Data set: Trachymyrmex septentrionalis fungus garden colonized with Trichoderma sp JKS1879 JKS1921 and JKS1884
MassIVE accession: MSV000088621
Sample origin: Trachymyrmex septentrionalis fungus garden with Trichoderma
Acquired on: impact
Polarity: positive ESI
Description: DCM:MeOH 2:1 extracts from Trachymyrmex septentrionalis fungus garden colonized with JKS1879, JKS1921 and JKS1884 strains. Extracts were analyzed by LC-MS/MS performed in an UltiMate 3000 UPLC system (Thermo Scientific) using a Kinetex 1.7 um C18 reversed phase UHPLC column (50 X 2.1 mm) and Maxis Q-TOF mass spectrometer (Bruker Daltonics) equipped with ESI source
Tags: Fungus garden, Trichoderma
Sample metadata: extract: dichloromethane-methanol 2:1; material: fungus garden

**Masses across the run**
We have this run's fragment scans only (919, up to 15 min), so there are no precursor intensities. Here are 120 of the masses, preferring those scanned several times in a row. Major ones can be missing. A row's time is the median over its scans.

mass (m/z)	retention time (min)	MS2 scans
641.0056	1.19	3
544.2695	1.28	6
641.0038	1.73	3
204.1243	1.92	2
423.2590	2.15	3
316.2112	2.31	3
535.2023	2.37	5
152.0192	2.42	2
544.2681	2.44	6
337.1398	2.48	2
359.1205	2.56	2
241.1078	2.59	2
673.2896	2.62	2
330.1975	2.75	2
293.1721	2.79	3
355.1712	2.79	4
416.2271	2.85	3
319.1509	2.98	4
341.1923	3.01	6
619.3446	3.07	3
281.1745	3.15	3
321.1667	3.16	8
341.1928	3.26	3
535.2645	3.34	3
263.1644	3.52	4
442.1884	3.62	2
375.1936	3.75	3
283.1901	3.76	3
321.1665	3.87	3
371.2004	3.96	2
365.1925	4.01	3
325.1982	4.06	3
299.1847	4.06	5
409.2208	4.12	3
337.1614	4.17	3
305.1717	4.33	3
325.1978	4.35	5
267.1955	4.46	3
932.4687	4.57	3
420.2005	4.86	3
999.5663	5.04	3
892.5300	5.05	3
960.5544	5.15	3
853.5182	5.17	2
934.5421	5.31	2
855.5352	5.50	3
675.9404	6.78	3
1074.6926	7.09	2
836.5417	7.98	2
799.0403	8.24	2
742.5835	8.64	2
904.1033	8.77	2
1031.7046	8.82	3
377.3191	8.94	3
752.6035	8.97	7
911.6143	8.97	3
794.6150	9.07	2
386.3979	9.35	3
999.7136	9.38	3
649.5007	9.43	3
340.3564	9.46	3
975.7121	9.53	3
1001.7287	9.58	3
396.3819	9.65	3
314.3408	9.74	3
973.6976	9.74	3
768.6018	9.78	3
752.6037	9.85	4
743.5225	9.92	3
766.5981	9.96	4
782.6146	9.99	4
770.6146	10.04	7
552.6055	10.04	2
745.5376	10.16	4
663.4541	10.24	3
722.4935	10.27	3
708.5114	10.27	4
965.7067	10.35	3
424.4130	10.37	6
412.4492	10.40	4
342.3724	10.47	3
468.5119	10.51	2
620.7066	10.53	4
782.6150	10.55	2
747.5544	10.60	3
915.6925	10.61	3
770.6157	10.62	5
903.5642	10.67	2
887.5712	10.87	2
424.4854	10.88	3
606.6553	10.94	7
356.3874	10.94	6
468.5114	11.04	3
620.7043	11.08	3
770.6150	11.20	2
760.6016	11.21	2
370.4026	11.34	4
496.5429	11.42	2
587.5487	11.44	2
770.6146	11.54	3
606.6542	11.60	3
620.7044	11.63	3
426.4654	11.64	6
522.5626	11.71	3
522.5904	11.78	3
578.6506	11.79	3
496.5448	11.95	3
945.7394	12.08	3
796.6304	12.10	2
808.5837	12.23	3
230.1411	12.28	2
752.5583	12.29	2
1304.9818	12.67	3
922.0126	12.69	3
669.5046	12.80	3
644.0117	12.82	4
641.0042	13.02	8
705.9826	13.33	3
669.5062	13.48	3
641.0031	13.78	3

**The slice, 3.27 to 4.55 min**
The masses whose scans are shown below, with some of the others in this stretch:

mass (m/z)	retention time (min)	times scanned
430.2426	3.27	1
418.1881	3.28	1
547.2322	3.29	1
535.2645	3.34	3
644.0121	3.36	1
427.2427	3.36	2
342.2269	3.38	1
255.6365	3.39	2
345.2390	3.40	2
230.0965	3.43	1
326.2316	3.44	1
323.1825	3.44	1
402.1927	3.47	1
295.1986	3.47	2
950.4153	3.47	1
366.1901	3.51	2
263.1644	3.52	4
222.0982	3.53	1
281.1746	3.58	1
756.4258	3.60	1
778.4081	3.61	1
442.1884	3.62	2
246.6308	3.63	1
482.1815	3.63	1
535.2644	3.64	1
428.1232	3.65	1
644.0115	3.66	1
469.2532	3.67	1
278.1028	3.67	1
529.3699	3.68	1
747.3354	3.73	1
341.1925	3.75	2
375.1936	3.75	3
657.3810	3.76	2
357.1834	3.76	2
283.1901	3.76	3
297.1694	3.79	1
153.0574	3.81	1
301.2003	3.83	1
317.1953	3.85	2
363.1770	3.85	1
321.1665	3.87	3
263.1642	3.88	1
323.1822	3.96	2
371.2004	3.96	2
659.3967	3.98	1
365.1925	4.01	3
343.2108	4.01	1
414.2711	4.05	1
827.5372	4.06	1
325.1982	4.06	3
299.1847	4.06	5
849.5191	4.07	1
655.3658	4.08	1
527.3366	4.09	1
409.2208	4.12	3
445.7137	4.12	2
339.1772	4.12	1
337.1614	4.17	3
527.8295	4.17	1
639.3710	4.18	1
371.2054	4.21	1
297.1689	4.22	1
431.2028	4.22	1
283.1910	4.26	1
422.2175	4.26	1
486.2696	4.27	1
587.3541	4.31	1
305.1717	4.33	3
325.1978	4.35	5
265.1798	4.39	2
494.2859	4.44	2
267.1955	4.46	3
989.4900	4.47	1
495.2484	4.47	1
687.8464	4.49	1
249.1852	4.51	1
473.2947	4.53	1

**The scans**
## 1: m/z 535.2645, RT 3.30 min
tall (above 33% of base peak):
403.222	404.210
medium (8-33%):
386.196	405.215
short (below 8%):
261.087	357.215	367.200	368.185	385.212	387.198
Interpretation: Best ion formula, uncertain: C27H39N2O9+.
Annotated peaks: 404.210 C22H30NO6+ (C5H9NO3 lost); 386.196 C22H28NO5+ (C5H11NO4 lost); 385.212 C22H29N2O4+ (C5H10O5 lost); 357.215 C15H33O9+ (C12H6N2 lost); 261.087 C13H13N2O4+

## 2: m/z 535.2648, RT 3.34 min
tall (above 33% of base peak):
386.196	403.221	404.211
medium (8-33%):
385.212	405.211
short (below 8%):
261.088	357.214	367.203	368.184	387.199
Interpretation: Best ion formula, uncertain: C27H39N2O9+.
Annotated peaks: 405.211 C26H29O4+; 403.221 C19H33NO8+•; 367.203 C22H27N2O3+ (C5H12O6 lost); 357.214 C15H33O9+ (C12H6N2 lost); 261.088 C13H13N2O4+

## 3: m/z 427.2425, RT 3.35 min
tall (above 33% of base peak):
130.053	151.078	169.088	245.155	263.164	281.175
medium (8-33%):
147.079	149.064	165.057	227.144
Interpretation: Unassigned.

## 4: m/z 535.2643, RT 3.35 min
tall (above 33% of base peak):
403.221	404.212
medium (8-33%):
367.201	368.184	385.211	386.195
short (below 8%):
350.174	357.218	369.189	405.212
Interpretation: Best ion formula, uncertain: C27H39N2O9+.
Annotated peaks: 405.212 C19H33O9+ (C8H6N2 lost); 403.221 C19H33NO8+•; 386.195 C19H30O8+•; 368.184 C19H28O7+•; 357.218 C21H29N2O3+ (C6H10O6 lost)

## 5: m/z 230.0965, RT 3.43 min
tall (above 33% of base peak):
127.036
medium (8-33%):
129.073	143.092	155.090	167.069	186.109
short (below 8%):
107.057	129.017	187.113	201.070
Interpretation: Best ion formula, uncertain: C9H16N3O2S+.

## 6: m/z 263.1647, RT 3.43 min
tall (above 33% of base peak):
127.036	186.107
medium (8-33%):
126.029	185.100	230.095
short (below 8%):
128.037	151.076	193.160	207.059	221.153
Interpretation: Best ion formula, uncertain: C16H23O3+. This scan alone may not settle the call. Some main peaks are unassigned, so the spectrum may be mixed.

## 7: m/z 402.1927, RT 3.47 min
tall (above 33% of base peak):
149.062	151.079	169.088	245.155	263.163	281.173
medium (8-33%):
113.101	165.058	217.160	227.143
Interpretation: Ion C19H32NO6S+, likely [M+H]+ of C19H31NO6S; structure open.
Annotated peaks: 245.155 C16H21O2+; 227.143 C16H19O+; 217.160 C15H21O+ (C4H11NO5S lost); 169.088 C12H11N+•; 151.079 C6H15O2S+

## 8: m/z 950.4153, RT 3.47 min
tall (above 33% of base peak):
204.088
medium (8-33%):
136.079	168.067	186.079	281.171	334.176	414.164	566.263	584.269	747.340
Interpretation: Precursor loses C8H13NO5 to 747.340.

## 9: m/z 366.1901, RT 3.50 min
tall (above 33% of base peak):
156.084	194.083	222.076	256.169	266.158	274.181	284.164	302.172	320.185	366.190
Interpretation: Ion C19H28NO6+, likely [M+H]+ of C19H27NO6; structure open.
Annotated peaks: 366.190 precursor; 320.185 C18H26NO4+ (CH2O2 lost); 274.181 C17H24NO2+ (C2H4O4 lost); 222.076 C11H12NO4+ (C8H16O2 lost); 194.083 C10H12NO3+ (C9H16O3 lost)

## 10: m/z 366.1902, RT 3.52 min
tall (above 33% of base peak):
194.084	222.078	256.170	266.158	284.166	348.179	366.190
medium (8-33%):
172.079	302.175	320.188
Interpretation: Ion C19H28NO6+, likely [M+H]+ of C19H27NO6; structure open.
Annotated peaks: 366.190 precursor; 320.188 C18H26NO4+ (CH2O2 lost); 302.175 C18H24NO3+ (CH2O2 + H2O lost); 284.166 C18H22NO2+; 266.158 C18H20NO+; 256.170 C17H22NO+ (C2H6O5 lost); 222.078 C11H12NO4+ (C8H16O2 lost); 194.084 C10H12NO3+ (C9H16O3 lost)

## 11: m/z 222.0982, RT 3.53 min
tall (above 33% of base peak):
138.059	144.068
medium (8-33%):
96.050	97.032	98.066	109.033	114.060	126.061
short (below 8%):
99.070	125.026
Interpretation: Best ion formula, uncertain: C8H16NO6+. Some main peaks are unassigned, so the spectrum may be mixed.

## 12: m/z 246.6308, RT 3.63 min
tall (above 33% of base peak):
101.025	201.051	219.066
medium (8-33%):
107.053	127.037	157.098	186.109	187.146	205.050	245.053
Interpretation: No annotation.

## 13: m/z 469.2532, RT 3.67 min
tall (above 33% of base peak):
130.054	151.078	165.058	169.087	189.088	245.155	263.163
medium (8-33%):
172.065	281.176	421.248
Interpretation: Not annotated.

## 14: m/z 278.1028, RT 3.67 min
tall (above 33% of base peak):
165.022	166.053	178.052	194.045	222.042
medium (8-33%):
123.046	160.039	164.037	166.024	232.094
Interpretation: Best ion formula, uncertain: C14H16NO5+. This scan alone may not settle the call.
Annotated peaks: 222.042 C10H8NO5+ (C4H8 lost); 194.045 C9H8NO4+ (C5H8O lost); 178.052 C9H8NO3+ (C5H8O2 lost); 160.039 C9H6NO2+ (C5H10O3 lost)

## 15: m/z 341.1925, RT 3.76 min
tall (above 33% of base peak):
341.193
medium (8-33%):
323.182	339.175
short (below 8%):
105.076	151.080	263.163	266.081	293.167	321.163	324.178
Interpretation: Not annotated.

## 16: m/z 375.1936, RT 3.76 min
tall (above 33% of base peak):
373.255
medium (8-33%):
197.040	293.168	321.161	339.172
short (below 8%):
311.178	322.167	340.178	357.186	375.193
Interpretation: Best ion formula, uncertain: C20H27N2O5+.

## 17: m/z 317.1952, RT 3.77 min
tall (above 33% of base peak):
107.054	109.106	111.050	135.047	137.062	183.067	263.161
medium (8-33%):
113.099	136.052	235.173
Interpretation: Best ion formula, uncertain: C16H29O6+. This scan alone may not settle the call. Some main peaks are unassigned, so the spectrum may be mixed.

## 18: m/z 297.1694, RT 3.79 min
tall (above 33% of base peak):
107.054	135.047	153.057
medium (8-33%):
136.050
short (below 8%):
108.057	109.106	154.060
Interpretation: Best ion formula, uncertain: C16H25O5+. Some main peaks are unassigned, so the spectrum may be mixed.

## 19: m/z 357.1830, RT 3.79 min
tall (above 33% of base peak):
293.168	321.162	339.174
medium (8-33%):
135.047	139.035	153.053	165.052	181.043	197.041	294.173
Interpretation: Precursor loses H2O to 339.174, CH2O2 + H2O to 293.168.

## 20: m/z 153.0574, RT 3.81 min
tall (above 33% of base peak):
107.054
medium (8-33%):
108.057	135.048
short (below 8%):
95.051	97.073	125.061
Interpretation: Precursor loses H2O to 135.048. Tentative formulas, best first: C5H13O3S+, score 0.79. If right, neutral C5H12O3S, [M+H]+. Assuming C5H13O3S+: peaks explained: 135.048 C5H11O2S+, 107.054 C4H11OS+.

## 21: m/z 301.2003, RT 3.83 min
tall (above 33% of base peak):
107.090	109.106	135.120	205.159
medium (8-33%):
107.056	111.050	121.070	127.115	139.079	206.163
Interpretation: Best ion formula, uncertain: C16H29O5+. Some main peaks are unassigned, so the spectrum may be mixed.

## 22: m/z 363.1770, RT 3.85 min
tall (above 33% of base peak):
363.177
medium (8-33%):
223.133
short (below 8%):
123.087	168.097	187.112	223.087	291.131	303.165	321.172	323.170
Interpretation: Unassigned.

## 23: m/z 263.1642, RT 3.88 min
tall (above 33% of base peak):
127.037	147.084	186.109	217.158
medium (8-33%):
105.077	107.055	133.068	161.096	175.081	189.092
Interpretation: Ion C16H23O3+, likely [M+H]+ of C16H22O3; structure open. Some main peaks are unassigned, so the spectrum may be mixed.

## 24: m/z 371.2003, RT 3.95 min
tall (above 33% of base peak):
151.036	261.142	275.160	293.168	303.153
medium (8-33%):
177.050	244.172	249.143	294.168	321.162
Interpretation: No confident match or formula.

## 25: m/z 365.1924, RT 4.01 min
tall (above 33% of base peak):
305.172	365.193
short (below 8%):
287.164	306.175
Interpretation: Ion C18H30NaO6+, likely [M+Na]+ of C18H30O6; structure open. Another ion of the same compound would help confirm this.
Annotated peaks: 365.193 precursor; 305.172 C16H26NaO4+ (C2H4O2 lost)

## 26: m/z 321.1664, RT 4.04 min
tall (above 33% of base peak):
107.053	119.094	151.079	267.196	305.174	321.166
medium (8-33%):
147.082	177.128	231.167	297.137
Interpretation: Tentative formulas, best first: C14H29N2O2S2+, score 0.11.

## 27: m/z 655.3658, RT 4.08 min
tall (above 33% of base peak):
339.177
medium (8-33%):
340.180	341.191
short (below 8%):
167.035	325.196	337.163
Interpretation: Tentative formulas, best first: C32H56NaO12+, score 0.28.

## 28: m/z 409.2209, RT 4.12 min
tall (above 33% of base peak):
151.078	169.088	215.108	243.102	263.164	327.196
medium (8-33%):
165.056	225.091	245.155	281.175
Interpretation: Ion C22H33O7+, likely [M+H]+ of C22H32O7; structure open.
Annotated peaks: 327.196 C21H27O3+; 281.175 C16H25O4+ (C6H8O3 lost); 263.164 C16H23O3+ (C6H10O4 lost); 245.155 C16H21O2+ (C6H12O5 lost); 215.108 C14H15O2+ (C8H18O5 lost); 165.056 C9H9O3+
Candidates for C22H32O7 [M+H]+, with the chance of each: 41% Trichodermatide A, CCCCCCC1OC23CCC(O)C4(O)OC5=C(C(=O)C(O)CC5)C(CC1O2)C34; 59% not listed

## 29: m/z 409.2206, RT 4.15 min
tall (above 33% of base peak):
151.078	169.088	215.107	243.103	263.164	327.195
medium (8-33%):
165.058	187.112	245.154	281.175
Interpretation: Ion C22H33O7+, likely [M+H]+ of C22H32O7; structure open.

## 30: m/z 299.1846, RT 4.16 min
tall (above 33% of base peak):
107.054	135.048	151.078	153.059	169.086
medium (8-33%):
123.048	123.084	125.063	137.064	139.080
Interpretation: Best ion formula, uncertain: C16H27O5+. Some main peaks are unassigned, so the spectrum may be mixed.

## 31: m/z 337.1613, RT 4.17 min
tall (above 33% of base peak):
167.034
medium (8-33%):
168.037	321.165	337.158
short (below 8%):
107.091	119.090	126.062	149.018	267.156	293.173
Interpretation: Best ion formula, uncertain: C16H26NaO6+.
Annotated peaks: 293.173 C15H26NaO4+ (CO2 lost); 167.034 C8H7O4+

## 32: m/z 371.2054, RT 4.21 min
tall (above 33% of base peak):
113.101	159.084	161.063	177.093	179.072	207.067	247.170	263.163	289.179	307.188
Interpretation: Ion C19H31O7+, likely [M+H]+ of C19H30O7; structure open.

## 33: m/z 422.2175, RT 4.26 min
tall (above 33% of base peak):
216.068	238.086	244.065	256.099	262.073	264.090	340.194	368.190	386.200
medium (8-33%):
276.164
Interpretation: Precursor loses 2 H2O to 386.200, 3 H2O to 368.190, C6H10O4 to 276.164.

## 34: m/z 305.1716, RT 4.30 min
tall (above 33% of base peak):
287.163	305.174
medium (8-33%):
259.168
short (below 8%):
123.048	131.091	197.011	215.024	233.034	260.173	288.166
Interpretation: Precursor loses H2O to 287.163, CH2O2 to 259.168. Tentative formulas, best first: C13H25N2O6+, score 0.31.

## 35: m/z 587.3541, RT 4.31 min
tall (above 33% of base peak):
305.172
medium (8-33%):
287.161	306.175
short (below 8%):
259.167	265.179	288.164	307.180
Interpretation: Composition C32H52NaO8+; not identified further.
Annotated peaks: 305.172 C16H26NaO4+; 287.161 C16H24NaO3+

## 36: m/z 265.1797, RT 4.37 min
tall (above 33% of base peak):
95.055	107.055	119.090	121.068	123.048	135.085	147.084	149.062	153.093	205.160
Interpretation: Ion C16H25O3+, likely [M+H]+ of C16H24O3; structure open. Some main peaks are unassigned, so the spectrum may be mixed.

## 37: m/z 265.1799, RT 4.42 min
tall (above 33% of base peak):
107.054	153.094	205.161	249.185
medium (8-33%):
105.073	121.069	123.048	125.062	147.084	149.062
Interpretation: Ion C16H25O3+, likely [M+H]+ of C16H24O3; structure open. Some main peaks are unassigned, so the spectrum may be mixed.

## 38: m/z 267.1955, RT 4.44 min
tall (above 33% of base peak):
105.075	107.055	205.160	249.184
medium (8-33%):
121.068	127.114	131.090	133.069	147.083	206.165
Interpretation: Composition C16H27O3+; not identified further. Some main peaks are unassigned, so the spectrum may be mixed.

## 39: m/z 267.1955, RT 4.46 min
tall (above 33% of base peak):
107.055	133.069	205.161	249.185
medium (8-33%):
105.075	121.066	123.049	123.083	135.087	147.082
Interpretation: Composition C16H27O3+; not identified further. Some main peaks are unassigned, so the spectrum may be mixed.

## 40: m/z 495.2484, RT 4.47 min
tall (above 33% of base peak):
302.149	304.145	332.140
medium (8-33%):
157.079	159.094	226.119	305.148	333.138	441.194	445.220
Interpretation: Unassigned.

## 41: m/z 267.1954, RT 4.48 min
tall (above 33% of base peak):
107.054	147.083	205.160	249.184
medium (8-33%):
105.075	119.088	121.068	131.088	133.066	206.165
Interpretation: Composition C16H27O3+; not identified further.

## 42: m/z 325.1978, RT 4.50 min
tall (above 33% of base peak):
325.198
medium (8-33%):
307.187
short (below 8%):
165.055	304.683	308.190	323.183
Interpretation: Best ion formula, uncertain: C16H30NaO5+.
Annotated peaks: 325.198 precursor; 307.187 C16H28NaO4+ (H2O lost)

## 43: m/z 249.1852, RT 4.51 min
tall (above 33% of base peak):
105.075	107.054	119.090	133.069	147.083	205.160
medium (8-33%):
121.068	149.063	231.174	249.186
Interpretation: Best ion formula, uncertain: C16H25O2+. Some main peaks are unassigned, so the spectrum may be mixed.

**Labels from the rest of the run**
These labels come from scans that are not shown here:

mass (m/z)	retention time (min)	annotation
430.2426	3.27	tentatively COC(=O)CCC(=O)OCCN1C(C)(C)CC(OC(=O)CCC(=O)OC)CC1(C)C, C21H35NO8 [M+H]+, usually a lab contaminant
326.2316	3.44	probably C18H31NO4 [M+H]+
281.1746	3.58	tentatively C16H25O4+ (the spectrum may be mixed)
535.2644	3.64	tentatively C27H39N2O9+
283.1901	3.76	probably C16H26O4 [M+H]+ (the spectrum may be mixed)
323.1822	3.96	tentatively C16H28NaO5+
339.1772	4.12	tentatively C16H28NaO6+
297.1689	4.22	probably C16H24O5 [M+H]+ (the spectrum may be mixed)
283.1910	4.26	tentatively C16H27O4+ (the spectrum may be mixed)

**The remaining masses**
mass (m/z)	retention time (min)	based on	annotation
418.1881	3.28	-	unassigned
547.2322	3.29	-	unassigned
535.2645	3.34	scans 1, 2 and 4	tentatively C27H39N2O9+
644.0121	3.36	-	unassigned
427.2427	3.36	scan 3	unassigned
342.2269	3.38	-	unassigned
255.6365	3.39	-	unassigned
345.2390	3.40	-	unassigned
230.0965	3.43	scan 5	tentatively C9H16N3O2S+
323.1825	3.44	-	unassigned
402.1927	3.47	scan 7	probably C19H31NO6S [M+H]+
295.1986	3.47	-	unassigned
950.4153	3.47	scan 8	unassigned
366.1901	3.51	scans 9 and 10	probably C19H27NO6 [M+H]+
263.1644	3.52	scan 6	tentatively C16H23O3+ (the spectrum may be mixed)
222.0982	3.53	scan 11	tentatively C8H16NO6+ (the spectrum may be mixed)
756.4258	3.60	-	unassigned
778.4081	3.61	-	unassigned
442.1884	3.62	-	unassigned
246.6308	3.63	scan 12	unassigned
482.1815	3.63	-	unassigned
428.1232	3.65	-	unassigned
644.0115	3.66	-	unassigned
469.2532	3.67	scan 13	unassigned
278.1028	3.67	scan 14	tentatively C14H16NO5+
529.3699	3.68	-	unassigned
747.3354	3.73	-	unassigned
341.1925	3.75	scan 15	unassigned
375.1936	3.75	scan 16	tentatively C20H27N2O5+
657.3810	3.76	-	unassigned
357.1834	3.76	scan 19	unassigned
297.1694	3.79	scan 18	tentatively C16H25O5+ (the spectrum may be mixed)
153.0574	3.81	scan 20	unassigned
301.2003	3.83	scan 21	tentatively C16H29O5+ (the spectrum may be mixed)
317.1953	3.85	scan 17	tentatively C16H29O6+ (the spectrum may be mixed)
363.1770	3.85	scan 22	unassigned
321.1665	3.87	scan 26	unassigned
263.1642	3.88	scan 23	probably C16H22O3 [M+H]+ (the spectrum may be mixed)
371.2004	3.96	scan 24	unassigned
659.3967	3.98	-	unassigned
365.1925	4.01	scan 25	probably C18H30O6 [M+Na]+
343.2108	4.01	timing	probably [M+H]+ of the molecule that gives 365.1925 (C18H30O6)
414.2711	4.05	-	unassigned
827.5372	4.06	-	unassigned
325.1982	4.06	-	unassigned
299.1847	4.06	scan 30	tentatively C16H27O5+ (the spectrum may be mixed)
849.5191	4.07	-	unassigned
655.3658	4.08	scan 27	unassigned
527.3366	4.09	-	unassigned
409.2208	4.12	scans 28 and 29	probably C22H32O7 [M+H]+
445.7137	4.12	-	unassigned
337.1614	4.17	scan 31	tentatively C16H26NaO6+
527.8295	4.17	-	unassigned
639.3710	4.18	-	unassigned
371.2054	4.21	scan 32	probably C19H30O7 [M+H]+
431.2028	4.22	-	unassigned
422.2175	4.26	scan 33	unassigned
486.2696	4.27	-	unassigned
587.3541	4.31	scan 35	C32H52NaO8+
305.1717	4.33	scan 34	unassigned
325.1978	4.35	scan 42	tentatively C16H30NaO5+
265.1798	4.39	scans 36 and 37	probably C16H24O3 [M+H]+ (the spectrum may be mixed)
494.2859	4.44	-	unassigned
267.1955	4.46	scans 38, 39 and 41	probably C16H27O3+ (the spectrum may be mixed)
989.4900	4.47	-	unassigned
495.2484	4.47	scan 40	unassigned
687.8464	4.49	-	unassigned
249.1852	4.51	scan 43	tentatively C16H25O2+ (the spectrum may be mixed)
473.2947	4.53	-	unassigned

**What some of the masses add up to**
- At 4.01 min, 2 masses probably come from one molecule, C18H30O6: 365.1925 [M+Na]+ and 343.2108 [M+H]+.